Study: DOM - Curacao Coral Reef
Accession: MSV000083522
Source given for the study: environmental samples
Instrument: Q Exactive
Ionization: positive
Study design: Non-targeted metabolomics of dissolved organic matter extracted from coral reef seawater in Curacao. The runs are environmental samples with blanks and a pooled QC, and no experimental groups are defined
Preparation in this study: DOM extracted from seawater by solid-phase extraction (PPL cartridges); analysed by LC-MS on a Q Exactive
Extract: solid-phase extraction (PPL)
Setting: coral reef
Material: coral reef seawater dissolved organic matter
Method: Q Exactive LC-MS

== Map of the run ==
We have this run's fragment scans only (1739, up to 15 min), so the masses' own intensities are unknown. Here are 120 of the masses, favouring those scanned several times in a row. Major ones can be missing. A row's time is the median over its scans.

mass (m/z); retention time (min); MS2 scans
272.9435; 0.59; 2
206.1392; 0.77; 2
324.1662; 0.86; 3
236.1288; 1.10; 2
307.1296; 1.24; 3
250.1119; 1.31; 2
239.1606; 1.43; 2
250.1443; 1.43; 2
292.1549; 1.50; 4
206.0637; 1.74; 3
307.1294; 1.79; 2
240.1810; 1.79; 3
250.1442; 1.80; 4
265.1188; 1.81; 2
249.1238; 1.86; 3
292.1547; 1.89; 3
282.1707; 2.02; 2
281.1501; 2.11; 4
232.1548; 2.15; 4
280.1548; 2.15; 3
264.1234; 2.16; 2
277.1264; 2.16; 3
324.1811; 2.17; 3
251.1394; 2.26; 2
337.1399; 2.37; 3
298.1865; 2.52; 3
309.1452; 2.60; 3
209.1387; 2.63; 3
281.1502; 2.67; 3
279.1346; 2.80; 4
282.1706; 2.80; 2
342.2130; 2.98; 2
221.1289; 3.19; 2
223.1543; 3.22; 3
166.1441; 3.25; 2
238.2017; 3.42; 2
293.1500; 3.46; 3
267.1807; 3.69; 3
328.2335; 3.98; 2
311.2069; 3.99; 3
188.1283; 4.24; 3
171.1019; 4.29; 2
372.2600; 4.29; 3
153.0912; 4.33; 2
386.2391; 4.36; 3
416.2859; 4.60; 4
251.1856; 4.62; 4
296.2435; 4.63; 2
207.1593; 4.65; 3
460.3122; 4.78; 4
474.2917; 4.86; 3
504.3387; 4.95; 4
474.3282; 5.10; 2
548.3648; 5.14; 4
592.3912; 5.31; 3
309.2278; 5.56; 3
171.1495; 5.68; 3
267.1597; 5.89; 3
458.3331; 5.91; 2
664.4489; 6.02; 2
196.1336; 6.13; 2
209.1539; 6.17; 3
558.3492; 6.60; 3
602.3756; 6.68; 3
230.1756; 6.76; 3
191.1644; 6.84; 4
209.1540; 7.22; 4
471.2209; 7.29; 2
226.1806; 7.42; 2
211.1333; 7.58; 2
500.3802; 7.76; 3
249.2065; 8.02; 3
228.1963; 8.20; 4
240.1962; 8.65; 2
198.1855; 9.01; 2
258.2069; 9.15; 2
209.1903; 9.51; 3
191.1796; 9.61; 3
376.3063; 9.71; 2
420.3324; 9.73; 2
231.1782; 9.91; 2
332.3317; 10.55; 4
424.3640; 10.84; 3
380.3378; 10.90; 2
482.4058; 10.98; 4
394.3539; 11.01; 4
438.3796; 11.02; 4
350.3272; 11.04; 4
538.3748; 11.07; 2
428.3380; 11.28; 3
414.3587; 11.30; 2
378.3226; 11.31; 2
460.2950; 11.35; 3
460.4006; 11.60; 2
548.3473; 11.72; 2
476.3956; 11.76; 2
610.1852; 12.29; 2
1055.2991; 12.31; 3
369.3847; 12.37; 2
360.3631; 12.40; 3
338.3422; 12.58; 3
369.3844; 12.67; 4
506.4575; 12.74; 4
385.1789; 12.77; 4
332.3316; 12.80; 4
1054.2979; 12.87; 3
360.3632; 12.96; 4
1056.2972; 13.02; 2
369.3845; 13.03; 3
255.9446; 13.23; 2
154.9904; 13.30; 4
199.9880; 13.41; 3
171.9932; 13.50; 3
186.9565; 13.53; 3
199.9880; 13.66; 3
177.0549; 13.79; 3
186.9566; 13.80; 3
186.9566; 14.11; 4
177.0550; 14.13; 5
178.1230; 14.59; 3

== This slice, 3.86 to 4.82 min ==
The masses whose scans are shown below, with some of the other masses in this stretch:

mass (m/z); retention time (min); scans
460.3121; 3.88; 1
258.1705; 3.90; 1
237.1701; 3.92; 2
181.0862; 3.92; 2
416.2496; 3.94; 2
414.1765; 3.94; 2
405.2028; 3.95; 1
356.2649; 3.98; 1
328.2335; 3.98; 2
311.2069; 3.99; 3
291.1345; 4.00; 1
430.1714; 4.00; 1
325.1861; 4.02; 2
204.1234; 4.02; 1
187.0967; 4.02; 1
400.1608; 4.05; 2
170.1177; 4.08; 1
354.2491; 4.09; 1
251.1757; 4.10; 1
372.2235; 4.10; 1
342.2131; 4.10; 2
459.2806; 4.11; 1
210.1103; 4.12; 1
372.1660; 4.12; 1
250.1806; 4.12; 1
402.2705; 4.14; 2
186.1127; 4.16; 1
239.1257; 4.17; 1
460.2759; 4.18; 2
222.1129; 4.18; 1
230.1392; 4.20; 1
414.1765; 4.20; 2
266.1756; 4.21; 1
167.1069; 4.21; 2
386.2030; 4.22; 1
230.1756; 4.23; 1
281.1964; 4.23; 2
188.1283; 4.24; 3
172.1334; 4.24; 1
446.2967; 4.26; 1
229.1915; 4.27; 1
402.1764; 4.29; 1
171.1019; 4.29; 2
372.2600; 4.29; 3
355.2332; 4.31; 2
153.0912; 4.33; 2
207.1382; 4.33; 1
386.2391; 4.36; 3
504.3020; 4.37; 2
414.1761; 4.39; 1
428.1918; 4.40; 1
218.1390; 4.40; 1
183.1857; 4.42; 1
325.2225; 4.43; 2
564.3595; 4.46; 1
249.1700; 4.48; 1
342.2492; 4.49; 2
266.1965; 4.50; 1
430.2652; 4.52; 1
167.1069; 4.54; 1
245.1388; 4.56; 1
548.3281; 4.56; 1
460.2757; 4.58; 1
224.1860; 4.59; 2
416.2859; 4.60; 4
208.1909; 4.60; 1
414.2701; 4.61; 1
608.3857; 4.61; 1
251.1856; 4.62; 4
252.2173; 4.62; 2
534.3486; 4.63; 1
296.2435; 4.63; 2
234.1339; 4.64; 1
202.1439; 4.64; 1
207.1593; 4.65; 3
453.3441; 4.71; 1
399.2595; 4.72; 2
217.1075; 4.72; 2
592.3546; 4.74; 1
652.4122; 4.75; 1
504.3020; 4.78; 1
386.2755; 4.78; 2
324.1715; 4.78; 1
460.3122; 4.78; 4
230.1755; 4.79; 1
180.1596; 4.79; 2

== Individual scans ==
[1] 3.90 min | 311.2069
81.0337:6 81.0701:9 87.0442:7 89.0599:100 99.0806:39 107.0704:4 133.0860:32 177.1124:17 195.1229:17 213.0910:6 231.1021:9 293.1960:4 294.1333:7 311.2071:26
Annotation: Likely formula C14H30O7 ([M+H]+, ion C14H31O7+).
Ranked candidates for C14H30O7 [M+H]+: CCC(CO)(CO)COCCOCCOCCOCCO: 0.49 | other: 0.51
Fragment ions: 311.2071: precursor | 195.1229: C8H19O5+ | 177.1124: C8H17O4+ | 133.0860: C6H13O3+ | 107.0704: C4H11O3+ | 99.0806: C6H11O+ | 89.0599: C4H9O2+ | 87.0442: C4H7O2+ | 81.0701: C6H9+ | 81.0337: C5H5O+

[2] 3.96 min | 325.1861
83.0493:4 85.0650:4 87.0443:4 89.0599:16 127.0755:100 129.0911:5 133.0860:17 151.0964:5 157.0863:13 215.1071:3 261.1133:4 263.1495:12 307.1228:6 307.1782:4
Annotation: Likely formula C14H28O8 ([M+H]+, ion C14H29O8+).
Fragment ions: 263.1495: C12H23O6+ (C2H6O2 lost) | 157.0863: C8H13O3+ | 151.0964: C6H15O4+ | 133.0860: C6H13O3+ | 129.0911: C7H13O2+ | 127.0755: C7H11O2+ | 89.0599: C4H9O2+ | 87.0443: C4H7O2+ | 83.0493: C5H7O+

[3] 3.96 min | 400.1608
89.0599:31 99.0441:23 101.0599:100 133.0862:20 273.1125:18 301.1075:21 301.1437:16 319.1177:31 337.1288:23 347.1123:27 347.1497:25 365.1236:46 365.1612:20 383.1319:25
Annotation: Likely formula C18H22O9 ([M+NH4]+, ion C18H26NO9+).
Fragment ions: 365.1236: C18H21O8+ (H2O + NH3 lost) | 347.1123: C18H19O7+ (2 H2O + NH3 lost) | 337.1288: C17H21O7+ (CH5NO2 lost) | 319.1177: C17H19O6+ | 301.1075: C17H17O5+ | 273.1125: C16H17O4+ | 133.0862: C6H13O3+ | 101.0599: C5H9O2+ | 99.0441: C5H7O2+ | 89.0599: C4H9O2+

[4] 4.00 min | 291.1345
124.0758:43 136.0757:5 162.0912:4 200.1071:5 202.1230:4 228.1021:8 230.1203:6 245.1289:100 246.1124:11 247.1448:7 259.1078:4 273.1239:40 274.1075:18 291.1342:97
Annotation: Ion formula C15H19N2O4+; adduct and structure open.
Fragment ions: 291.1342: precursor | 274.1075: C15H16NO4+ (NH3 lost) | 273.1239: C15H17N2O3+ (H2O lost) | 247.1448: C14H19N2O2+ (CO2 lost) | 246.1124: C14H16NO3+ (CH3NO lost) | 245.1289: C14H17N2O2+ (CH2O2 lost) | 228.1021: C14H14NO2+ (CH5NO2 lost) | 200.1071: C13H14NO+ (C2H5NO3 lost) | 136.0757: C8H10NO+ | 124.0758: C7H10NO+

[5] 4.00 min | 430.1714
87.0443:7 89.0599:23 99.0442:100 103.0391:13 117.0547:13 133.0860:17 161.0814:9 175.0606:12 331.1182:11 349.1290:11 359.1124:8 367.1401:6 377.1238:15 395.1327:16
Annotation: Likely formula C19H24O10 ([M+NH4]+, ion C19H28NO10+).
Fragment ions: 377.1238: C19H21O8+ (2 H2O + NH3 lost) | 367.1401: C18H23O8+ (CH5NO2 lost) | 359.1124: C19H19O7+ | 349.1290: C18H21O7+ | 331.1182: C18H19O6+ | 175.0606: C7H11O5+ | 161.0814: C7H13O4+ | 133.0860: C6H13O3+ | 117.0547: C5H9O3+ | 103.0391: C4H7O3+ | 99.0442: C5H7O2+ | 89.0599: C4H9O2+ | 87.0443: C4H7O2+

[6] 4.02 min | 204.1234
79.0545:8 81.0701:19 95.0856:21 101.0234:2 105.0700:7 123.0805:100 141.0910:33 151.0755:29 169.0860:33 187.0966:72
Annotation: Ion formula C9H18NO4+; adduct and structure open.
Fragment ions: 187.0966: C9H15O4+ (NH3 lost) | 169.0860: C9H13O3+ (H2O + NH3 lost) | 151.0755: C9H11O2+ (2 H2O + NH3 lost) | 141.0910: C8H13O2+ (CH5NO2 lost) | 123.0805: C8H11O+ | 105.0700: C8H9+ | 95.0856: C7H11+ | 81.0701: C6H9+ | 79.0545: C6H7+

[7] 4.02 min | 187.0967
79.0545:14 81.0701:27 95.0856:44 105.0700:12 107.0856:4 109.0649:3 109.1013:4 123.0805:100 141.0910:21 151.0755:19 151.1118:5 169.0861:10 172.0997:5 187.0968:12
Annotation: Ion formula C9H15O4+; adduct and structure open.
Fragment ions: 187.0968: precursor | 169.0861: C9H13O3+ (H2O lost) | 151.0755: C9H11O2+ (2 H2O lost) | 141.0910: C8H13O2+ (CH2O2 lost) | 123.0805: C8H11O+ (CH2O2 + H2O lost) | 109.1013: C8H13+ (CH2O4 lost) | 107.0856: C8H11+ (CH4O4 lost) | 105.0700: C8H9+ | 95.0856: C7H11+ (C2H4O4 lost) | 81.0701: C6H9+ | 79.0545: C6H7+

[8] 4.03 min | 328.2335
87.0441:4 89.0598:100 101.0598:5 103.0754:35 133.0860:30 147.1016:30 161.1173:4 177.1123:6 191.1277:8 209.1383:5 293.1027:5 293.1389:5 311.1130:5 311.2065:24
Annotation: Comes out with scan 1, and together they fit one molecule, C14H30O7, as [M+H]+ there and [M+NH4]+ here. That would make the ion C14H34NO7+.
Ranked candidates for C14H30O7 [M+NH4]+: OCCCOCCOCCOCCOCCOCCCO: 0.10 | OCCCOCCCOCCOCCOCCOCCO (in silico): 0.05 | CC(O)COC(C)COCCOCCOCCOCCO (in silico): 0.04 | other: 0.81
Fragment ions: 311.2065: C14H31O7+ (NH3 lost) | 209.1383: C9H21O5+ | 177.1123: C8H17O4+ | 161.1173: C8H17O3+ | 147.1016: C7H15O3+ | 133.0860: C6H13O3+ | 103.0754: C5H11O2+ | 101.0598: C5H9O2+ | 89.0598: C4H9O2+ | 87.0441: C4H7O2+

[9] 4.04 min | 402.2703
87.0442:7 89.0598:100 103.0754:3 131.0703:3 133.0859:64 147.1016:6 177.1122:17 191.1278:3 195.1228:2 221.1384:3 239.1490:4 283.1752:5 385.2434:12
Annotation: Likely formula C17H36O9 ([M+NH4]+, ion C17H40NO9+). Class: Organooxygen compounds.
Fragment ions: 385.2434: C17H37O9+ (NH3 lost) | 283.1752: C12H27O7+ | 239.1490: C10H23O6+ | 177.1122: C8H17O4+ | 147.1016: C7H15O3+ | 133.0859: C6H13O3+ | 89.0598: C4H9O2+ | 87.0442: C4H7O2+

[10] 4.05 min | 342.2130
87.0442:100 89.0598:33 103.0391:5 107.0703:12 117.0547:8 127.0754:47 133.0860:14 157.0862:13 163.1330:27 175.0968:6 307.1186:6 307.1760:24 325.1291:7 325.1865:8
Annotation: Likely formula C14H28O8 ([M+NH4]+, ion C14H32NO8+).
Ranked candidates for C14H28O8 [M+NH4]+: formylmethyl hexaethylene glycol, O=CCOCCOCCOCCOCCOCCOCCO: 0.21 | other: 0.79
Fragment ions: 325.1865: C14H29O8+ (NH3 lost) | 307.1760: C14H27O7+ (H2O + NH3 lost) | 175.0968: C8H15O4+ | 163.1330: C8H19O3+ | 157.0862: C8H13O3+ | 133.0860: C6H13O3+ | 127.0754: C7H11O2+ | 117.0547: C5H9O3+ | 107.0703: C4H11O3+ | 103.0391: C4H7O3+ | 89.0598: C4H9O2+ | 87.0442: C4H7O2+

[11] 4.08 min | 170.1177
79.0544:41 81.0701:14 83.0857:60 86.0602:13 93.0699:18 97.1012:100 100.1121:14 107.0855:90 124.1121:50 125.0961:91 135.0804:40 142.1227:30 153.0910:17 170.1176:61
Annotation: Ion formula C9H16NO2+; adduct and structure open.
Fragment ions: 170.1176: precursor | 153.0910: C9H13O2+ (NH3 lost) | 142.1227: C8H16NO+ (CO lost) | 135.0804: C9H11O+ (H2O + NH3 lost) | 125.0961: C8H13O+ (CH3NO lost) | 124.1121: C8H14N+ (CH2O2 lost) | 107.0855: C8H11+ (CH5NO2 lost) | 100.1121: C6H14N+ (C3H2O2 lost) | 97.1012: C7H13+ (C2H3NO2 lost) | 93.0699: C7H9+ (C2H7NO2 lost) | 86.0602: C4H8NO+ (C5H8O lost) | 83.0857: C6H11+ (C3H5NO2 lost) | 81.0701: C6H9+ (C3H7NO2 lost) | 79.0544: C6H7+ (C3H9NO2 lost)

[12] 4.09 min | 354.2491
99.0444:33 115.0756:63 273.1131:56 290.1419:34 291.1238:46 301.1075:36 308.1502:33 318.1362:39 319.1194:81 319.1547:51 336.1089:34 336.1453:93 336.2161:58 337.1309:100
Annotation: Tentative composition C16H36NO7+. This spectrum alone may not be enough to confirm it. Much of the strong signal is not assigned to this ion.

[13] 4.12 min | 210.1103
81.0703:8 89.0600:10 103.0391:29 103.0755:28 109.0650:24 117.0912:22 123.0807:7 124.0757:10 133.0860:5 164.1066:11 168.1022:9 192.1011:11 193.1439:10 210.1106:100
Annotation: Likely formula C9H17NO3 ([M+Na]+, ion C9H17NNaO3+). Class: Fatty Acyls. This ion alone may not settle the call.
Fragment ions: 210.1106: precursor | 168.1022: C9H14NO2+ | 133.0860: C6H13O3+ (C3H4NNa lost) | 124.0757: C7H10NO+ | 123.0807: C8H11O+ | 117.0912: C6H13O2+ (C3H4NNaO lost) | 109.0650: C7H9O+ | 103.0755: C5H11O2+ | 103.0391: C4H7O3+ | 89.0600: C4H9O2+ | 81.0703: C6H9+

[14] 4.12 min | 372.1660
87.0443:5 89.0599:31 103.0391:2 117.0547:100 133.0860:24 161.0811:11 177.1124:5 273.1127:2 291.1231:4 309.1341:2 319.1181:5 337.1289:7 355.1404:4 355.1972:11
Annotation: Likely formula C17H22O8 ([M+NH4]+, ion C17H26NO8+).
Fragment ions: 337.1289: C17H21O7+ (H2O + NH3 lost) | 319.1181: C17H19O6+ (2 H2O + NH3 lost) | 291.1231: C16H19O5+ | 177.1124: C8H17O4+ | 161.0811: C7H13O4+ | 133.0860: C6H13O3+ | 117.0547: C5H9O3+ | 89.0599: C4H9O2+ | 87.0443: C4H7O2+

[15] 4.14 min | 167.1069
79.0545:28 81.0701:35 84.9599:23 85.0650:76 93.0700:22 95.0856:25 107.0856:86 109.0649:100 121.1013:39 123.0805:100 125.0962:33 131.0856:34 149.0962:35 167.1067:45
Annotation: Ion formula C10H15O2+; adduct and structure open.
Fragment ions: 167.1067: precursor | 149.0962: C10H13O+ (H2O lost) | 131.0856: C10H11+ (2 H2O lost) | 125.0962: C8H13O+ (C2H2O lost) | 123.0805: C8H11O+ (C2H4O lost) | 121.1013: C9H13+ (CH2O2 lost) | 109.0649: C7H9O+ (C3H6O lost) | 107.0856: C8H11+ (C2H4O2 lost) | 95.0856: C7H11+ (C3H4O2 lost) | 93.0700: C7H9+ (C3H6O2 lost) | 85.0650: C5H9O+ (C5H6O lost) | 81.0701: C6H9+ (C4H6O2 lost) | 79.0545: C6H7+ (C4H8O2 lost)

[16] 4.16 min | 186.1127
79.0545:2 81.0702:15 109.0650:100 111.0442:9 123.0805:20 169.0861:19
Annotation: Ion formula C9H16NO3+; adduct and structure open.
Fragment ions: 169.0861: C9H13O3+ (NH3 lost) | 123.0805: C8H11O+ (CH5NO2 lost) | 111.0442: C6H7O2+ (C3H9NO lost) | 109.0650: C7H9O+ (C2H7NO2 lost) | 81.0702: C6H9+

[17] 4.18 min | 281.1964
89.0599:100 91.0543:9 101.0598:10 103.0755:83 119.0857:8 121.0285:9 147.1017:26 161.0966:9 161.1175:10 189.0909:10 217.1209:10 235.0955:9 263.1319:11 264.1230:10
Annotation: Likely formula C13H28O6 ([M+H]+, ion C13H29O6+). Class: Organooxygen compounds.
Fragment ions: 161.1175: C8H17O3+ | 147.1017: C7H15O3+ | 119.0857: C9H11+ | 103.0755: C5H11O2+ | 101.0598: C5H9O2+ | 91.0543: C7H7+ | 89.0599: C4H9O2+

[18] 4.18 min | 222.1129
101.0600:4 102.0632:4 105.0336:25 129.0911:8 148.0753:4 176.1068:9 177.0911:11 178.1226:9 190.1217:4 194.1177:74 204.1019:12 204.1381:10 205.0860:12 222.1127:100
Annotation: Ion formula C12H16NO3+; adduct and structure open.
Fragment ions: 222.1127: precursor | 205.0860: C12H13O3+ (NH3 lost) | 204.1019: C12H14NO2+ (H2O lost) | 194.1177: C11H16NO2+ (CO lost) | 178.1226: C11H16NO+ (CO2 lost) | 177.0911: C11H13O2+ (CH3NO lost) | 176.1068: C11H14NO+ (CH2O2 lost) | 148.0753: C9H10NO+ (C3H6O2 lost) | 129.0911: C7H13O2+ (C5H3NO lost) | 105.0336: C7H5O+ | 101.0600: C5H9O2+

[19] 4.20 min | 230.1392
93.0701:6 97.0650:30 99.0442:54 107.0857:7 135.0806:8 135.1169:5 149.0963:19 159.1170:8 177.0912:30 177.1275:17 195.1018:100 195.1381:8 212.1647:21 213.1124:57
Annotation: Likely formula C11H16O4 ([M+NH4]+, ion C11H20NO4+). Class: Lactones.
Ranked candidates for C11H16O4 [M+NH4]+: 1-(2-methyl-5-oxooxolan-2-yl)hexane-2,5-dione, CC(=O)CCC(=O)CC1(C)CCC(=O)O1: 0.44 | 5-(3-oxobutyl)-5-(2-oxopropyl)oxolan-2-one, CC(=O)CCC1(CC(C)=O)CCC(=O)O1: 0.14 | C=C1CC(C(C)=O)C(C)(CCC(=O)O)O1: 0.05 | 4-[(2-methyl-5-oxooxolan-2-yl)methyl]pent-4-enoic acid, C=C(CCC(=O)O)CC1(C)CCC(=O)O1: 0.04 | other: 0.33
Fragment ions: 213.1124: C11H17O4+ (NH3 lost) | 195.1018: C11H15O3+ (H2O + NH3 lost) | 177.0912: C11H13O2+ (2 H2O + NH3 lost) | 149.0963: C10H13O+ | 135.1169: C10H15+ (CH5NO4 lost) | 135.0806: C9H11O+ | 107.0857: C8H11+ | 99.0442: C5H7O2+ | 97.0650: C6H9O+ | 93.0701: C7H9+

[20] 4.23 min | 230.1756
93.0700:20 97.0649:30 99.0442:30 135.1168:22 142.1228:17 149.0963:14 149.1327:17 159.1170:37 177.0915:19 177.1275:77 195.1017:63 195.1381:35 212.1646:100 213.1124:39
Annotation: Ion formula C12H24NO3+; adduct and structure open.
Fragment ions: 212.1646: C12H22NO2+ (H2O lost) | 195.1381: C12H19O2+ (H2O + NH3 lost) | 177.1275: C12H17O+ (2 H2O + NH3 lost) | 159.1170: C12H15+ | 149.1327: C11H17+ | 149.0963: C10H13O+ | 135.1168: C10H15+ | 99.0442: C5H7O2+ | 97.0649: C6H9O+ | 93.0700: C7H9+

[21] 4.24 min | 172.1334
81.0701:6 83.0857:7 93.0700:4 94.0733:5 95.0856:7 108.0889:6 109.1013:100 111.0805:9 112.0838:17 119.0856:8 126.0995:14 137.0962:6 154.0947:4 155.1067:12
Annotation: Likely formula C9H14O2 ([M+NH4]+, ion C9H18NO2+).
Fragment ions: 155.1067: C9H15O2+ (NH3 lost) | 137.0962: C9H13O+ (H2O + NH3 lost) | 119.0856: C9H11+ (2 H2O + NH3 lost) | 111.0805: C7H11O+ (C2H7NO lost) | 109.1013: C8H13+ (CH5NO2 lost) | 95.0856: C7H11+ (C2H7NO2 lost) | 83.0857: C6H11+ (C3H7NO2 lost) | 81.0701: C6H9+ (C3H9NO2 lost)

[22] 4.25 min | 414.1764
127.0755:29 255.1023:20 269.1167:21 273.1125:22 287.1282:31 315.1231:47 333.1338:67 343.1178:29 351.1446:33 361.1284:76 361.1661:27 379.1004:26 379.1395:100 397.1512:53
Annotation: Ion formula C19H28NO9+; adduct and structure open.
Fragment ions: 379.1395: C19H23O8+ (H2O + NH3 lost) | 361.1284: C19H21O7+ (2 H2O + NH3 lost) | 351.1446: C18H23O7+ (CH5NO2 lost) | 343.1178: C19H19O6+ | 333.1338: C18H21O6+ | 315.1231: C18H19O5+ | 287.1282: C17H19O4+ | 273.1125: C16H17O4+ | 269.1167: C17H17O3+ | 255.1023: C16H15O3+ | 127.0755: C7H11O2+

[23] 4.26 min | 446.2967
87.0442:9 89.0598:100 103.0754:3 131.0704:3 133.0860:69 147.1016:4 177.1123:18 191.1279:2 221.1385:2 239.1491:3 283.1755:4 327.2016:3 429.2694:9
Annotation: Likely formula C19H40O10 ([M+NH4]+, ion C19H44NO10+). Class: Organooxygen compounds.
Ranked candidates for C19H40O10 [M+NH4]+: CC(O)COCCOCCOCCOCCOCCOCCOCCOCCO: 0.27 | CC(CO)OCCOCCOCCOCCOCCOCCOCCOCCO (in silico): 0.09 | nonaethylene glycol monomethyl ether, COCCOCCOCCOCCOCCOCCOCCOCCOCCO: 0.07 | OCCCOCCOCCOCCOCCOCCOCCOCCOCCO (in silico): 0.04 | other: 0.53
Fragment ions: 429.2694: C19H41O10+ (NH3 lost) | 283.1755: C12H27O7+ | 177.1123: C8H17O4+ | 147.1016: C7H15O3+ | 133.0860: C6H13O3+ | 89.0598: C4H9O2+ | 87.0442: C4H7O2+

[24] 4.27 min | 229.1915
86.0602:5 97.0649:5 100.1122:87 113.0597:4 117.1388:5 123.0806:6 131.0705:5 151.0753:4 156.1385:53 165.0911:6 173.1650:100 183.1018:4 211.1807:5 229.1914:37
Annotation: Ion formula C12H25N2O2+; adduct and structure open.
Fragment ions: 229.1914: precursor | 211.1807: C12H23N2O+ (H2O lost) | 173.1650: C9H21N2O+ (C3H4O lost) | 156.1385: C9H18NO+ (C3H7NO lost) | 123.0806: C8H11O+ | 117.1388: C6H17N2+ | 113.0597: C6H9O2+ | 100.1122: C6H14N+ | 97.0649: C6H9O+ | 86.0602: C4H8NO+

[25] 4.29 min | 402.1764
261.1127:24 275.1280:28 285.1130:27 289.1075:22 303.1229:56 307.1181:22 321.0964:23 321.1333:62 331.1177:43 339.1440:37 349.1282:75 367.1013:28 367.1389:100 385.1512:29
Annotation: Likely formula C18H24O9 ([M+NH4]+, ion C18H28NO9+).
Fragment ions: 367.1389: C18H23O8+ (H2O + NH3 lost) | 349.1282: C18H21O7+ (2 H2O + NH3 lost) | 339.1440: C17H23O7+ (CH5NO2 lost) | 331.1177: C18H19O6+ | 321.1333: C17H21O6+ | 321.0964: C16H17O7+ | 307.1181: C16H19O6+ | 303.1229: C17H19O5+ | 289.1075: C16H17O5+ | 285.1130: C17H17O4+ | 275.1280: C16H19O4+ | 261.1127: C15H17O4+

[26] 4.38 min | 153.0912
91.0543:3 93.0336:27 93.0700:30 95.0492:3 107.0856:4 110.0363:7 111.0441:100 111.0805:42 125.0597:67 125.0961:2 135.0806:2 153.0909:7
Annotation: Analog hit: 2-Methyl-5-(prop-1-en-2-yl)cyclohex-3-enone | C=C(C)C1C=CC(C)C(=O)C1 | [M+H]+ | delta +1.9793 | +O -CH2. Likely C9H12O2, observed as [M+H]+. Treat the relationship as a lead only.
Fragment ions: 153.0909: precursor | 135.0806: C9H11O+ (H2O lost) | 125.0961: C8H13O+ (CO lost) | 125.0597: C7H9O2+ (C2H4 lost) | 111.0805: C7H11O+ (C2H2O lost) | 111.0441: C6H7O2+ (C3H6 lost) | 107.0856: C8H11+ (CH2O2 lost) | 95.0492: C6H7O+ (C3H6O lost) | 93.0700: C7H9+ (C2H4O2 lost) | 93.0336: C6H5O+ (C3H8O lost) | 91.0543: C7H7+ (C2H6O2 lost)

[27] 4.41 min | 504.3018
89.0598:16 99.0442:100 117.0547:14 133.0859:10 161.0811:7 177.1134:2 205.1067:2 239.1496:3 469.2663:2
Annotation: Likely formula C21H42O12 ([M+NH4]+, ion C21H46NO12+). Class: Carboxylic acids and derivatives.
Ranked candidates for C21H42O12 [M+NH4]+: O=C(O)CCOCCOCCOCCOCCOCCOCCOCCOCCOCCO: 0.26 | O=C(CCOCCOCCOCCOCCOCCOCCOCCOCCO)OCCO (in silico): 0.07 | other: 0.67
Fragment ions: 161.0811: C7H13O4+ | 133.0859: C6H13O3+ | 117.0547: C5H9O3+ | 99.0442: C5H7O2+ | 89.0598: C4H9O2+

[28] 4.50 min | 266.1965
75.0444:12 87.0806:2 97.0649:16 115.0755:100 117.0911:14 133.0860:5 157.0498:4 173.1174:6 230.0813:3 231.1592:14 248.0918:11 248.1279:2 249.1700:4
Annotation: Likely formula C12H24O5 ([M+NH4]+, ion C12H28NO5+).
Fragment ions: 231.1592: C12H23O4+ (H2O + NH3 lost) | 173.1174: C9H17O3+ | 133.0860: C6H13O3+ | 117.0911: C6H13O2+ | 115.0755: C6H11O2+ | 97.0649: C6H9O+ | 75.0444: C3H7O2+

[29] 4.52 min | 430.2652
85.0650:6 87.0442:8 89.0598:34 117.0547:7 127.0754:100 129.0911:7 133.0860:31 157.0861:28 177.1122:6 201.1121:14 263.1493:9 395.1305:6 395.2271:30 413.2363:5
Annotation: Likely formula C18H36O10 ([M+NH4]+, ion C18H40NO10+).
Fragment ions: 395.2271: C18H35O9+ (H2O + NH3 lost) | 201.1121: C10H17O4+ | 177.1122: C8H17O4+ | 157.0861: C8H13O3+ | 133.0860: C6H13O3+ | 129.0911: C7H13O2+ | 127.0754: C7H11O2+ | 117.0547: C5H9O3+ | 89.0598: C4H9O2+ | 87.0442: C4H7O2+ | 85.0650: C5H9O+

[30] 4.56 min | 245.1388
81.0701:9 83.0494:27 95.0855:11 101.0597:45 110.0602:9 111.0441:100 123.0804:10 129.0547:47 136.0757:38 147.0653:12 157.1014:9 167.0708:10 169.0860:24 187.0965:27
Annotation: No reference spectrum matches. Tentative formulas, best first: C12H21O5+ 0.67. The first would be C12H20O5 as [M+H]+. Under C12H21O5+: assigned ions: 187.0965 C9H15O4+, 169.0860 C9H13O3+, 167.0708 C9H11O3+, 147.0653 C6H11O4+, 129.0547 C6H9O3+, 123.0804 C8H11O+, 111.0441 C6H7O2+, 101.0597 C5H9O2+, 95.0855 C7H11+, 83.0494 C5H7O+, 81.0701 C6H9+.

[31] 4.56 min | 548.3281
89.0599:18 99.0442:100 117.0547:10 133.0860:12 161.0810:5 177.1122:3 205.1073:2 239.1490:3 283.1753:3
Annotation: Likely formula C23H46O13 ([M+NH4]+, ion C23H50NO13+).
Ranked candidates for C23H46O13 [M+NH4]+: O=C(O)CCOCCOCCOCCOCCOCCOCCOCCOCCOCCOCCO: 0.13 | O=C(CCOCCOCCOCCOCCOCCOCCOCCOCCOCCO)OCCO (in silico): 0.08 | other: 0.79
Fragment ions: 161.0810: C7H13O4+ | 133.0860: C6H13O3+ | 117.0547: C5H9O3+ | 99.0442: C5H7O2+ | 89.0599: C4H9O2+

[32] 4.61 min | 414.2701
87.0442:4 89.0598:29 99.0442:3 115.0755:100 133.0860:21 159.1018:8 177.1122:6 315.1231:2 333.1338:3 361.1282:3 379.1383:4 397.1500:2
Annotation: Likely formula C18H36O9 ([M+NH4]+, ion C18H40NO9+).
Ranked candidates for C18H36O9 [M+NH4]+: C=COCCOCCOCCOCCOCCOCCOCCOCCO: 0.17 | CCCC(=O)OCCOCCOCCOCCOCCOCCOCCO: 0.08 | CC(=O)CCOCCOCCOCCOCCOCCOCCOCCO (in silico): 0.04 | other: 0.71
Fragment ions: 177.1122: C8H17O4+ | 159.1018: C8H15O3+ | 133.0860: C6H13O3+ | 115.0755: C6H11O2+ | 89.0598: C4H9O2+ | 87.0442: C4H7O2+

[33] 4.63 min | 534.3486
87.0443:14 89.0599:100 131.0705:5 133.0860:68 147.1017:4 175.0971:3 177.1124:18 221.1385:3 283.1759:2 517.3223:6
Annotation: Likely formula C23H48O12 ([M+NH4]+, ion C23H52NO12+). Class: Organooxygen compounds.
Fragment ions: 517.3223: C23H49O12+ (NH3 lost) | 177.1124: C8H17O4+ | 133.0860: C6H13O3+ | 131.0705: C6H11O3+ | 89.0599: C4H9O2+ | 87.0443: C4H7O2+

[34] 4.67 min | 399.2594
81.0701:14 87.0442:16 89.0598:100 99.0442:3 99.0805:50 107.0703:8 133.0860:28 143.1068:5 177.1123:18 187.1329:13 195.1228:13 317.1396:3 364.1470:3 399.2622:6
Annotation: Ion formula C18H39O9+; adduct and structure open.
Fragment ions: 399.2622: precursor | 195.1228: C8H19O5+ | 187.1329: C10H19O3+ | 177.1123: C8H17O4+ | 143.1068: C8H15O2+ | 133.0860: C6H13O3+ | 107.0703: C4H11O3+ | 99.0805: C6H11O+ | 89.0598: C4H9O2+ | 87.0442: C4H7O2+ | 81.0701: C6H9+

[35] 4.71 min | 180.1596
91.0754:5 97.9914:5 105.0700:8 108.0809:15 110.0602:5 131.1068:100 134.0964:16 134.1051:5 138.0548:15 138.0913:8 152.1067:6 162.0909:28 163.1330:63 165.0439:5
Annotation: Ion formula C8H22NO3+; adduct and structure open. This ion alone may not settle the call.
Fragment ions: 163.1330: C8H19O3+ (NH3 lost) | 131.1068: C7H15O2+ | 91.0754: C4H11O2+ (C4H11NO lost)

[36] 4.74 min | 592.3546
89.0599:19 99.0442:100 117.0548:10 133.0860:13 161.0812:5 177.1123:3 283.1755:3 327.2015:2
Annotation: Likely formula C25H50O14 ([M+NH4]+, ion C25H54NO14+). Class: Carboxylic acids and derivatives.
Ranked candidates for C25H50O14 [M+NH4]+: O=C(O)CCOCCOCCOCCOCCOCCOCCOCCOCCOCCOCCOCCO: 0.09 | COC(=O)COCCOCCOCCOCCOCCOCCOCCOCCOCCOCCOCCO: 0.04 | O=C(CCOCCOCCOCCOCCOCCOCCO)OCCOCCOCCOCCOCCO (in silico): 0.03 | other: 0.84
Fragment ions: 161.0812: C7H13O4+ | 133.0860: C6H13O3+ | 117.0548: C5H9O3+ | 99.0442: C5H7O2+ | 89.0599: C4H9O2+

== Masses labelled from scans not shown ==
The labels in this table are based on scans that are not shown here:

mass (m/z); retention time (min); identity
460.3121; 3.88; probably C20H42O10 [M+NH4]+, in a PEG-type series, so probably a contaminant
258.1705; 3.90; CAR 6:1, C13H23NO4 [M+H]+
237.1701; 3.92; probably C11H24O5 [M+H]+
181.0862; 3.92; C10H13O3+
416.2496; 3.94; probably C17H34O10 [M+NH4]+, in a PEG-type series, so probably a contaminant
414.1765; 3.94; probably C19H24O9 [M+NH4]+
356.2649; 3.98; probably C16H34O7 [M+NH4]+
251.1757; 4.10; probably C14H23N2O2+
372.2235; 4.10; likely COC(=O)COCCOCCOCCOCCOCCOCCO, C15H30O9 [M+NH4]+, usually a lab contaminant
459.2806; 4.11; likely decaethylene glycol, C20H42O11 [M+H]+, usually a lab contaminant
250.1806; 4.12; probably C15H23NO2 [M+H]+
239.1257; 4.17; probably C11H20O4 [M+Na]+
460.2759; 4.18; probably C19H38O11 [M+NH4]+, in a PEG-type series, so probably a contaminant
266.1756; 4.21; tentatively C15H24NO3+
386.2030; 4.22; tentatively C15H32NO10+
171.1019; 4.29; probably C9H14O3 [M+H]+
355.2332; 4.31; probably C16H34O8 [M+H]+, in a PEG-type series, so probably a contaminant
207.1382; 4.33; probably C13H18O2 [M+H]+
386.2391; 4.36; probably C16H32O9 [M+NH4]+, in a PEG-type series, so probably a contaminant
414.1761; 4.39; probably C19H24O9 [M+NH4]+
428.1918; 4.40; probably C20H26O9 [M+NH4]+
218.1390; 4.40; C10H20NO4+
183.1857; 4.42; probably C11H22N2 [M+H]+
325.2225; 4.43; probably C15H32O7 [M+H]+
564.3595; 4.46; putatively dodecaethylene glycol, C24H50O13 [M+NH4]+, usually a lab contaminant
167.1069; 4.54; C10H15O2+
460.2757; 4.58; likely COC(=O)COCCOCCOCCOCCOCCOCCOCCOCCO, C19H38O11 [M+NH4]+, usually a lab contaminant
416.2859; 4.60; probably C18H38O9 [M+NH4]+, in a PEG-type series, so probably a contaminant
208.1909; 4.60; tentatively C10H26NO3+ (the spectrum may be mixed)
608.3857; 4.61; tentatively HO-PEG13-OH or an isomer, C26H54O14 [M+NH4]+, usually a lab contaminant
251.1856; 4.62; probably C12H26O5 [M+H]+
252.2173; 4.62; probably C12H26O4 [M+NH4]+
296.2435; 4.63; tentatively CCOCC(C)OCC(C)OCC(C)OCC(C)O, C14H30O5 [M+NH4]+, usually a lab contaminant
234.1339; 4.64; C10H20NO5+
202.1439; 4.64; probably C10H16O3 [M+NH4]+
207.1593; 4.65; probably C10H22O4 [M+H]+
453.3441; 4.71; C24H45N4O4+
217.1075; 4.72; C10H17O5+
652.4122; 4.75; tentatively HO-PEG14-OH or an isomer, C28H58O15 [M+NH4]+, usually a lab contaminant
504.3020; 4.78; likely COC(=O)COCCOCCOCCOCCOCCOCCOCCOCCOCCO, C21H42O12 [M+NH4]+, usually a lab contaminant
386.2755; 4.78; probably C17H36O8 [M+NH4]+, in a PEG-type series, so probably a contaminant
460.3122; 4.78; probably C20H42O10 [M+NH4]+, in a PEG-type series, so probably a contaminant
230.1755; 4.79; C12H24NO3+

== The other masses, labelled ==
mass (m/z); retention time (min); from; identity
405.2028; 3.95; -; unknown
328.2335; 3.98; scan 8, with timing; probably [M+NH4]+ of the molecule that gives 311.2069 (C14H30O7), in a PEG-type series, so probably a contaminant
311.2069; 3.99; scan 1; probably C14H30O7 [M+H]+, in a PEG-type series, so probably a contaminant
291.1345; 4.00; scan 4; C15H19N2O4+
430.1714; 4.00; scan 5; probably C19H24O10 [M+NH4]+
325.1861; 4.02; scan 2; probably C14H28O8 [M+H]+
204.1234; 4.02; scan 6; C9H18NO4+
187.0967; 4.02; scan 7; C9H15O4+
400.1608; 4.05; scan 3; probably C18H22O9 [M+NH4]+
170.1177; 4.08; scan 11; C9H16NO2+
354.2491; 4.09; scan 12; tentatively C16H36NO7+ (the spectrum may be mixed)
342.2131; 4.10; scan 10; probably C14H28O8 [M+NH4]+, in a PEG-type series, so probably a contaminant
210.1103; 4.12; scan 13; probably C9H17NO3 [M+Na]+
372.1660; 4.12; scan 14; probably C17H22O8 [M+NH4]+
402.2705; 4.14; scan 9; probably C17H36O9 [M+NH4]+, in a PEG-type series, so probably a contaminant
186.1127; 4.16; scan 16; C9H16NO3+
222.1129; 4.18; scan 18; C12H16NO3+
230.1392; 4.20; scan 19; probably C11H16O4 [M+NH4]+
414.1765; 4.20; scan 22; C19H28NO9+
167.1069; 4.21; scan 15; C10H15O2+
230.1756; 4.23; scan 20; C12H24NO3+
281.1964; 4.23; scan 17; probably C13H28O6 [M+H]+
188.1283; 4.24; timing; probably [M+NH4]+ of the molecule that gives 171.1019 (C9H14O3)
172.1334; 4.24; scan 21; probably C9H14O2 [M+NH4]+
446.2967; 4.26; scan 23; probably C19H40O10 [M+NH4]+, in a PEG-type series, so probably a contaminant
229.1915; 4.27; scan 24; C12H25N2O2+
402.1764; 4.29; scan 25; probably C18H24O9 [M+NH4]+
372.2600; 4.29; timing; probably [M+NH4]+ of the molecule that gives 355.2332 (C16H34O8), in a PEG-type series, so probably a contaminant
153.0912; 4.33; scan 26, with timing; probably [M+H-H2O]+ of the molecule that gives 171.1019 (C9H14O3)
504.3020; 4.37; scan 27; probably C21H42O12 [M+NH4]+, in a PEG-type series, so probably a contaminant
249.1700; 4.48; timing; probably [M+H]+ of the molecule that gives 266.1965 (C12H24O5)
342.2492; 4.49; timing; probably [M+NH4]+ of the molecule that gives 325.2225 (C15H32O7)
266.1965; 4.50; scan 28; probably C12H24O5 [M+NH4]+
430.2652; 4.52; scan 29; probably C18H36O10 [M+NH4]+, in a PEG-type series, so probably a contaminant
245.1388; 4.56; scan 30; unknown
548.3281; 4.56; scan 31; probably C23H46O13 [M+NH4]+, in a PEG-type series, so probably a contaminant
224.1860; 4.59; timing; probably [M+NH4]+ of the molecule that gives 207.1593 (C10H22O4)
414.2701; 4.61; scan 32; probably C18H36O9 [M+NH4]+
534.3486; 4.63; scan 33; probably C23H48O12 [M+NH4]+, in a PEG-type series, so probably a contaminant
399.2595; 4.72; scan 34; C18H39O9+, in a PEG-type series, so probably a contaminant
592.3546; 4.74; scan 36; probably C25H50O14 [M+NH4]+, in a PEG-type series, so probably a contaminant
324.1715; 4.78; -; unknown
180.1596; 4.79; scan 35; probably C8H22NO3+

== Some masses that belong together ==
- At 3.99 min, 2 masses probably come from one molecule, C14H30O7, in a PEG-type series, so probably a contaminant: 311.2069 [M+H]+ and 328.2335 [M+NH4]+.
- At 4.29 min, 3 masses probably come from one molecule, C9H14O3: 171.1019 [M+H]+, 188.1283 [M+NH4]+ and 153.0912 [M+H-H2O]+.
- At 4.31 min, 2 masses probably come from one molecule, C16H34O8, in a PEG-type series, so probably a contaminant: 355.2332 [M+H]+ and 372.2600 [M+NH4]+.
- At 4.43 min, 2 masses probably come from one molecule, C15H32O7: 325.2225 [M+H]+ and 342.2492 [M+NH4]+.
- At 4.50 min, 2 masses probably come from one molecule, C12H24O5: 266.1965 [M+NH4]+ and 249.1700 [M+H]+.
- At 4.65 min, 2 masses probably come from one molecule, C10H22O4: 207.1593 [M+H]+ and 224.1860 [M+NH4]+.